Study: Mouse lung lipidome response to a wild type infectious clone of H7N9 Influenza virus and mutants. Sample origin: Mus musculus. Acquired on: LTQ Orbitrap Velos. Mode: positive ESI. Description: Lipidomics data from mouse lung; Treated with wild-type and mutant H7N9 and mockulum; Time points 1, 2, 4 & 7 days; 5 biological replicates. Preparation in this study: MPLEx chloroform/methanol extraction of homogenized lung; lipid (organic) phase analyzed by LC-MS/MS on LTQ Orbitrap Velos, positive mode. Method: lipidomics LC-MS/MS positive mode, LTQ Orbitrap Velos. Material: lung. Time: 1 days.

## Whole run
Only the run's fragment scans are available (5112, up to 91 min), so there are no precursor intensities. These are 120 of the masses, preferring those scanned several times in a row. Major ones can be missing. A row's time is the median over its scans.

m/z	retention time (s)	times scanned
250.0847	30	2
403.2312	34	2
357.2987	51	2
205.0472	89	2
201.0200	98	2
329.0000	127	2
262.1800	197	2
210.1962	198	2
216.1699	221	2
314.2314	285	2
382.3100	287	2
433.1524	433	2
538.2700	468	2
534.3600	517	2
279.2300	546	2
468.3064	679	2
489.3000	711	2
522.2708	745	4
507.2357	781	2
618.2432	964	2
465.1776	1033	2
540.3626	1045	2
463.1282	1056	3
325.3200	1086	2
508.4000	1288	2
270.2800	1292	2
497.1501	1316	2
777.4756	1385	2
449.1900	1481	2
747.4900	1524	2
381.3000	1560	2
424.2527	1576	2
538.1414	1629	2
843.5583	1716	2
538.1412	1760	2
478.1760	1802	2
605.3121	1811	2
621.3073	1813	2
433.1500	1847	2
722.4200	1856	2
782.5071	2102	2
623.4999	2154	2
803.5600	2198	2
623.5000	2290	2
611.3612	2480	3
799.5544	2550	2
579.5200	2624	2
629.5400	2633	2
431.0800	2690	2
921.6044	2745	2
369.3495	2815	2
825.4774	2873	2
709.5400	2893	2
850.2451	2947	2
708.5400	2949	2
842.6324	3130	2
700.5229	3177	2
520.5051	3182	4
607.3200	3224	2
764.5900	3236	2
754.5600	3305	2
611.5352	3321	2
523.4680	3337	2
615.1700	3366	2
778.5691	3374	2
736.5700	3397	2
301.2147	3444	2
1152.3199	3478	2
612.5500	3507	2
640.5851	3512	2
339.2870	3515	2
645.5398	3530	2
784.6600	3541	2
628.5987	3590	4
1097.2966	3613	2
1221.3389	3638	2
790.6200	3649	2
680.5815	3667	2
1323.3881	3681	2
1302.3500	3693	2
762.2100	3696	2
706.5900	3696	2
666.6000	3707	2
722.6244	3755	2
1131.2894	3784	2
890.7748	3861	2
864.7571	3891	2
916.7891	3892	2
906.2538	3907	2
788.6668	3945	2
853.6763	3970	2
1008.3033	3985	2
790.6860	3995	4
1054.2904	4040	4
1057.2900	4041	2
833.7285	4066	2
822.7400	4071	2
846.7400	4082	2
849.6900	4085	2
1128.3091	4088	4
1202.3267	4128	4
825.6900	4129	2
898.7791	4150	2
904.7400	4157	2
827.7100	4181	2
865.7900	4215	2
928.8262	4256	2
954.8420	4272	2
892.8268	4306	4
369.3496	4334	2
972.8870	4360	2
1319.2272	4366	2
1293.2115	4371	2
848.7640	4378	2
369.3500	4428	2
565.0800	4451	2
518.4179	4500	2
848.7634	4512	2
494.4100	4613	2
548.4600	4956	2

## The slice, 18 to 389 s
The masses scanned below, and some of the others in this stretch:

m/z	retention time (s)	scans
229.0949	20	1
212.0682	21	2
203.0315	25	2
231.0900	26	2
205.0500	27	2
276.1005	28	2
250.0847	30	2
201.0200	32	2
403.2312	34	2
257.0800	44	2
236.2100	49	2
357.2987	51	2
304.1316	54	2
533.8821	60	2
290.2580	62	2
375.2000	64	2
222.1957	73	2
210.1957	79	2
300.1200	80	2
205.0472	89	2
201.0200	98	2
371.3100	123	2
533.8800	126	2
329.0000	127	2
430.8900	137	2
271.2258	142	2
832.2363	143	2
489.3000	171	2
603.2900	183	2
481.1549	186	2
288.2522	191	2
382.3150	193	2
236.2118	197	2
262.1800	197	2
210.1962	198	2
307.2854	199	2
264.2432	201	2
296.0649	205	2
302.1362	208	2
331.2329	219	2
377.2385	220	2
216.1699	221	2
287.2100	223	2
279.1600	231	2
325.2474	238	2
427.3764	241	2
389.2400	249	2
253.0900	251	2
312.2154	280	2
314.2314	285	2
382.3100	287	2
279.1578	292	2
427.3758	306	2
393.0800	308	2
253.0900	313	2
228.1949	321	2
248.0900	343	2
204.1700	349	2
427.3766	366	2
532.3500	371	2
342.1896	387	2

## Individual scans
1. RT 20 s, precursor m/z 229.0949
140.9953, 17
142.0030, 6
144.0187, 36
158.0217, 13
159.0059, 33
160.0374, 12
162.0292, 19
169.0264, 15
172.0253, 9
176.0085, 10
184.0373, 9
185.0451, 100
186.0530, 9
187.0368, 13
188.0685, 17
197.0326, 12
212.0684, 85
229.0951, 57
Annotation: Precursor loses NH3 to 212.0684.

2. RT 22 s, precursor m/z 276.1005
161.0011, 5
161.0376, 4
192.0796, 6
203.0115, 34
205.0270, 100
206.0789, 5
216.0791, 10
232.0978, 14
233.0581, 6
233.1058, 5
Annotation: Ranked ion formulas (unconfirmed): C18H14NO2+ 0.86. If right, neutral C18H13NO2, [M+H]+. Assuming C18H14NO2+: peaks explained: 233.0581 C16H9O2+, 216.0791 C16H10N+, 192.0796 C14H10N+.

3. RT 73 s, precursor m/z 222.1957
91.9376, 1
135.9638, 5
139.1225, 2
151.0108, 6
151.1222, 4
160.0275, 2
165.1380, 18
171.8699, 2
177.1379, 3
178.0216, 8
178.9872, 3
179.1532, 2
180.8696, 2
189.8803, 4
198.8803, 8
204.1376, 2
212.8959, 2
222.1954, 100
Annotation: Precursor loses C2H7N to 177.1379. Low-mass fragments fit 165.1380 C10H17N2+, 151.1222 C9H15N2+, 139.1225 C8H15N2+.

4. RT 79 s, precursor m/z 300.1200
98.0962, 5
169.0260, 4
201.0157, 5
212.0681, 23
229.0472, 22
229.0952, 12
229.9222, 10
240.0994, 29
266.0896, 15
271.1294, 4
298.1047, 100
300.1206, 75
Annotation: Precursor loses C2H4O2 to 240.0994. Low-mass fragments fit 98.0962 C6H12N+. Ranked ion formulas (unconfirmed): C10H23NO7P+ 0.17.

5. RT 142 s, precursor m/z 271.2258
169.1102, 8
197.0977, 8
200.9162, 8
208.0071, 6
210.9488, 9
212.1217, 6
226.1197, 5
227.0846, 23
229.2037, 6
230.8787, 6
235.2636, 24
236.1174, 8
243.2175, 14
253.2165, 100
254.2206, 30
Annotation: Ion formula probably C16H31O3+.

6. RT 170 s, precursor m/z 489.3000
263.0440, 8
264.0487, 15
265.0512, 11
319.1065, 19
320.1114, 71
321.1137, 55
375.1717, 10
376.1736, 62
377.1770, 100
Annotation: Ion formula probably C29H44O4P+. What was isolated is the M+2 isotope of that ion.

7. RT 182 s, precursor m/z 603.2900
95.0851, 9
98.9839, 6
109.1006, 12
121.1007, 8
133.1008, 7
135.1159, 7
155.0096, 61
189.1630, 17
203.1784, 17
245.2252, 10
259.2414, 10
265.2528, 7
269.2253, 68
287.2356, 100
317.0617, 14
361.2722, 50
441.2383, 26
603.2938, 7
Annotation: A weak lead: LPI 20:4, C29H49O12P, [M+H-H2O]+.
Peak assignments:
- m/z 95.0851 C7H11+
- m/z 98.9839 H4O4P+
- m/z 109.1006 C8H13+
- m/z 121.1007 C9H13+
- m/z 133.1008 C10H13+
- m/z 135.1159 C10H15+
- m/z 155.0096 C3H8O5P+
- m/z 189.1630 C14H21+
- m/z 203.1784 C15H23+
- m/z 245.2252 C18H29+
- m/z 259.2414 C19H31+
- m/z 265.2528 C18H33O+
- m/z 269.2253 C20H29+
- m/z 287.2356 C20H31O+
- m/z 317.0617 C9H18O10P+
- m/z 361.2722 C23H37O3+
- m/z 441.2383 C23H38O6P+
- m/z 603.2938 C29H48O11P+ precursor

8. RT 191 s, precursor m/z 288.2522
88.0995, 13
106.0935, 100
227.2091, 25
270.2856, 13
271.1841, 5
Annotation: Ion formula probably C16H34NO3+. This scan alone may not settle the call. Some main peaks are unassigned, so the spectrum may be mixed.

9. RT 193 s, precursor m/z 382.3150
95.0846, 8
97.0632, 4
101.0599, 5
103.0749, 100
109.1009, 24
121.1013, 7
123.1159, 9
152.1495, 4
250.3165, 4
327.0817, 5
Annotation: Low-mass fragments fit 123.1159 C9H15+, 121.1013 C9H13+, 109.1009 C8H13+, 103.0749 C5H11O2+, 95.0846 C7H11+.

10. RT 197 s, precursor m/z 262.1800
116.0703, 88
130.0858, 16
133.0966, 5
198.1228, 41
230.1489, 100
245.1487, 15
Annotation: Low-mass fragments fit 130.0858 C6H12NO2+, 116.0703 C5H10NO2+.

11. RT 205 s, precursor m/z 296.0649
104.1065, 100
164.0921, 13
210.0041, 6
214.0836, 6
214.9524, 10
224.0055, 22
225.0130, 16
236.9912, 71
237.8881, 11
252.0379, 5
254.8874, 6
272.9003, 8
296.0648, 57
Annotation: Tentatively Glycero-3-phosphocholine, C[N+](C)(C)CCOP(=O)([O-])OCC(O)CO (C8H20NO6P, [M+K]+).
Peak assignments:
- m/z 104.1065 C5H14NO+
- m/z 236.9912 C5H11KO6P+ (loss of C3H9N)
- m/z 252.0379 C6H16KNO5P+ (loss of C2H4O)
- m/z 296.0648 C8H20KNO6P+ precursor
Ranked candidates for C8H20NO6P [M+K]+:
- Glycero-3-phosphocholine, C[N+](C)(C)CCOP(=O)([O-])OCC(O)CO: 0.66
- something else: 0.34

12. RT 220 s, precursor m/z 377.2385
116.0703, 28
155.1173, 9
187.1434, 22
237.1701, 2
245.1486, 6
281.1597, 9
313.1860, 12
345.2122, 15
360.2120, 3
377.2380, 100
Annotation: Tentatively COC(=O)NCCCNCCCCN(CCCNC(=O)OC)C(=O)OC (C16H32N4O6, [M+H]+).
Peak assignments:
- m/z 116.0703 C5H10NO2+
- m/z 155.1173 C8H15N2O+
- m/z 187.1434 C9H19N2O2+
- m/z 245.1486 C11H21N2O4+
- m/z 281.1597 C13H21N4O3+
- m/z 313.1860 C14H25N4O4+
- m/z 345.2122 C15H29N4O5+ (loss of CH4O)
- m/z 360.2120 C16H30N3O6+ (loss of NH3)
- m/z 377.2380 C16H33N4O6+ precursor
Ranked candidates for C16H32N4O6 [M+H]+:
- COC(=O)NCCCNCCCCN(CCCNC(=O)OC)C(=O)OC: 0.70
- something else: 0.30

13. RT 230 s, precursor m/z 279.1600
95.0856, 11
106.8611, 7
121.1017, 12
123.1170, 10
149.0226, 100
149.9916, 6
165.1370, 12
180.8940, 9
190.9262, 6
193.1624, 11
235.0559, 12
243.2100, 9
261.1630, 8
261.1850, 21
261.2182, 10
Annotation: Low-mass fragments fit 123.1170 C9H15+, 95.0856 C7H11+.

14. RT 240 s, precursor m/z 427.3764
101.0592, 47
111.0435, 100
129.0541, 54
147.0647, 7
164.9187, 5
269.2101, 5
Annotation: Ion C26H51O4+, likely [M+H]+ of C26H50O4; structure open. Likely class: Fatty Acyls.
Peak assignments:
- m/z 101.0592 C5H9O2+
- m/z 111.0435 C6H7O2+
- m/z 129.0541 C6H9O3+
- m/z 147.0647 C6H11O4+
- m/z 269.2101 C16H29O3+
Ranked candidates for C26H50O4 [M+H]+:
- bis(8-methylnonyl) hexanedioate, CC(C)CCCCCCCOC(=O)CCCCC(=O)OCCCCCCCC(C)C: 0.21
- didecyl hexanedioate, CCCCCCCCCCOC(=O)CCCCC(=O)OCCCCCCCCCC: 0.08
- bis(5-methyl-2-propan-2-ylhexyl) hexanedioate, CC(C)CCC(COC(=O)CCCCC(=O)OCC(CCC(C)C)C(C)C)C(C)C: 0.03
- something else: 0.68

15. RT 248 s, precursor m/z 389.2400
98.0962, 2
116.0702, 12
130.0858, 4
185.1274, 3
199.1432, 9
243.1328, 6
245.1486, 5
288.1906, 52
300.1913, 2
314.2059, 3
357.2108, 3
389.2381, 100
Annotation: Low-mass fragments fit 130.0858 C6H12NO2+, 116.0702 C5H10NO2+.

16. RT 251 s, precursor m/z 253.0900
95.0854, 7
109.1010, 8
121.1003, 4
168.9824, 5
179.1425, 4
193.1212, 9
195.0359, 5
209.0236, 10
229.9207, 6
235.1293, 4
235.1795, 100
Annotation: Low-mass fragments fit 109.1010 C8H13+, 95.0854 C7H11+.

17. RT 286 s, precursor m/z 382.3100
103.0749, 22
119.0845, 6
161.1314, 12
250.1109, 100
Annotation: Low-mass fragments fit 161.1314 C12H17+, 119.0845 C9H11+, 103.0749 C5H11O2+.

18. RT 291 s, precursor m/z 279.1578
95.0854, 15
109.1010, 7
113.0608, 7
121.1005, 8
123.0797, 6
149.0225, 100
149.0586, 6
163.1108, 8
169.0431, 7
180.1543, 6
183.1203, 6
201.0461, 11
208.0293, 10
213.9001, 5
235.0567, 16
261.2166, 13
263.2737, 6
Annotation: Ion C16H23O4+, likely [M+H]+ of C16H22O4; structure open. Likely class: Benzene and substituted derivatives.
Peak assignments:
- m/z 95.0854 C7H11+
- m/z 109.1010 C8H13+
- m/z 121.1005 C9H13+
- m/z 123.0797 C8H11O+
- m/z 149.0225 C8H5O3+
- m/z 149.0586 C9H9O2+
- m/z 163.1108 C11H15O+
Ranked candidates for C16H22O4 [M+H]+:
- Dibutyl phthalate, CCCCOC(=O)c1ccccc1C(=O)OCCCC: 0.12
- Diisobutyl phthalate, CC(C)COC(=O)c1ccccc1C(=O)OCC(C)C: 0.03
- something else: 0.85

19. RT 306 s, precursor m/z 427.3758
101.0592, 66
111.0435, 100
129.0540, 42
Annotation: Ion C26H51O4+, likely [M+H]+ of C26H50O4; structure open.
Peak assignments:
- m/z 101.0592 C5H9O2+
- m/z 111.0435 C6H7O2+
- m/z 129.0540 C6H9O3+
Ranked candidates for C26H50O4 [M+H]+:
- bis(8-methylnonyl) hexanedioate, CC(C)CCCCCCCOC(=O)CCCCC(=O)OCCCCCCCC(C)C: 0.21
- didecyl hexanedioate, CCCCCCCCCCOC(=O)CCCCC(=O)OCCCCCCCCCC: 0.08
- bis(5-methyl-2-propan-2-ylhexyl) hexanedioate, CC(C)CCC(COC(=O)CCCCC(=O)OCC(CCC(C)C)C(C)C)C(C)C: 0.03
- something else: 0.68

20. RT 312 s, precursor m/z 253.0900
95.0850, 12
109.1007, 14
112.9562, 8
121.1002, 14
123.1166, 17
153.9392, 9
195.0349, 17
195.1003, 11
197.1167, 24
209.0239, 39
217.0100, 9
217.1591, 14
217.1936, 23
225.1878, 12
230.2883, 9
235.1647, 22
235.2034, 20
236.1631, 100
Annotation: Low-mass fragments fit 123.1166 C9H15+, 121.1002 C9H13+, 109.1007 C8H13+, 95.0850 C7H11+.

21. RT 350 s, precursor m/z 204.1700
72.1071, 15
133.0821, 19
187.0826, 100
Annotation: The ion is C9H22N3O2+. This scan alone may not settle the call. Some main peaks are unassigned, so the spectrum may be mixed.

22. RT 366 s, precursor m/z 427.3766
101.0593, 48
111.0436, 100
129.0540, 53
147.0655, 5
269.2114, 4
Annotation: Ion C26H51O4+, likely [M+H]+ of C26H50O4; structure open. Likely class: Fatty Acyls.
Peak assignments:
- m/z 101.0593 C5H9O2+
- m/z 111.0436 C6H7O2+
- m/z 129.0540 C6H9O3+
- m/z 147.0655 C6H11O4+
- m/z 269.2114 C16H29O3+
Ranked candidates for C26H50O4 [M+H]+:
- bis(8-methylnonyl) hexanedioate, CC(C)CCCCCCCOC(=O)CCCCC(=O)OCCCCCCCC(C)C: 0.21
- didecyl hexanedioate, CCCCCCCCCCOC(=O)CCCCC(=O)OCCCCCCCCCC: 0.08
- bis(5-methyl-2-propan-2-ylhexyl) hexanedioate, CC(C)CCC(COC(=O)CCCCC(=O)OCC(CCC(C)C)C(C)C)C(C)C: 0.03
- something else: 0.68

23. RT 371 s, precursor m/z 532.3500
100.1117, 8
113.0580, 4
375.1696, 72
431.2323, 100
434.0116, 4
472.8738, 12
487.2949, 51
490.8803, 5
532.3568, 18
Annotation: Precursor loses C2H7N to 487.2949. Low-mass fragments fit 100.1117 C6H14N+. Ranked ion formulas (unconfirmed): C33H46N3O3+ 0.23.

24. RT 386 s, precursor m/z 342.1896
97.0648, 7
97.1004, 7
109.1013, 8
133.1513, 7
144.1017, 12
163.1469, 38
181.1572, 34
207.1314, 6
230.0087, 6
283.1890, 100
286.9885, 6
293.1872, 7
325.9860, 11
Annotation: Ranked ion formulas (unconfirmed): C17H28NO6+ 0.71. Assuming C17H28NO6+: assigned product ions: 283.1890 C16H27O4+, 181.1572 C12H21O+, 163.1469 C12H19+, 109.1013 C8H13+, 97.1004 C7H13+, 97.0648 C6H9O+.

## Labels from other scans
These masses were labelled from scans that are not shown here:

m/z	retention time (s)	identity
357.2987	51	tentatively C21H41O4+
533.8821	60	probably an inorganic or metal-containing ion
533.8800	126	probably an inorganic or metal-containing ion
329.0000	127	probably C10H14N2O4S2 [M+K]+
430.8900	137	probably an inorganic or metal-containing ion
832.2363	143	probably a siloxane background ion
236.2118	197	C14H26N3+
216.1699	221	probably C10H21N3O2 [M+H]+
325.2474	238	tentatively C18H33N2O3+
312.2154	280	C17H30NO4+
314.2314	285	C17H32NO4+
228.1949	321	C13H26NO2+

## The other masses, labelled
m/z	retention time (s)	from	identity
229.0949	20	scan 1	unknown
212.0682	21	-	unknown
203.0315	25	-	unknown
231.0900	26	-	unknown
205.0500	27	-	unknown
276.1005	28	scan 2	unknown
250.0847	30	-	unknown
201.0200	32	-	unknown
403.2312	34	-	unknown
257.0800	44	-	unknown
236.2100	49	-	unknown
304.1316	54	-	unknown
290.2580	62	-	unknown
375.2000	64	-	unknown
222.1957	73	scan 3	unknown
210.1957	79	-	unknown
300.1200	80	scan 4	unknown
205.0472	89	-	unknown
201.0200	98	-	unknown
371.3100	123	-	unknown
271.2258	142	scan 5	tentatively C16H31O3+
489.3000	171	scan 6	perhaps an isotope peak of C29H44O4P+
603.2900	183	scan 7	tentatively LPI 20:4, C29H49O12P [M+H-H2O]+
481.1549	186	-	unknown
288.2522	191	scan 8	tentatively C16H34NO3+ (the spectrum may be mixed)
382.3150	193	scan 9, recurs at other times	unknown (perhaps background, or a peak's tail)
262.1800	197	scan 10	unknown
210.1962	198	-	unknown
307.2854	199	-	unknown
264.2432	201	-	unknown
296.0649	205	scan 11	tentatively Glycero-3-phosphocholine, C8H20NO6P [M+K]+
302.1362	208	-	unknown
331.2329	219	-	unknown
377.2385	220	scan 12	tentatively COC(=O)NCCCNCCCCN(CCCNC(=O)OC)C(=O)OC, C16H32N4O6 [M+H]+
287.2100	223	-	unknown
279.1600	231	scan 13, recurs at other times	unknown (perhaps background, or a peak's tail)
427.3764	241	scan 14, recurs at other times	probably C26H50O4 [M+H]+ (perhaps background, or a peak's tail)
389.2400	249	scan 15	unknown
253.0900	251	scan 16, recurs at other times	unknown (perhaps background, or a peak's tail)
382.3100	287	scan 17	unknown
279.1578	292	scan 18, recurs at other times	probably C16H22O4 [M+H]+ (perhaps background, or a peak's tail)
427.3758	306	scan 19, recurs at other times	probably C26H50O4 [M+H]+ (perhaps background, or a peak's tail)
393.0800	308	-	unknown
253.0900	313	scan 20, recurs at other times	unknown (perhaps background, or a peak's tail)
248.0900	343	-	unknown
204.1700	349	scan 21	probably C9H22N3O2+ (the spectrum may be mixed)
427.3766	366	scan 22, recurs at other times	probably C26H50O4 [M+H]+ (perhaps background, or a peak's tail)
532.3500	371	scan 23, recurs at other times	unknown (perhaps background, or a peak's tail)
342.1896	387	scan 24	unknown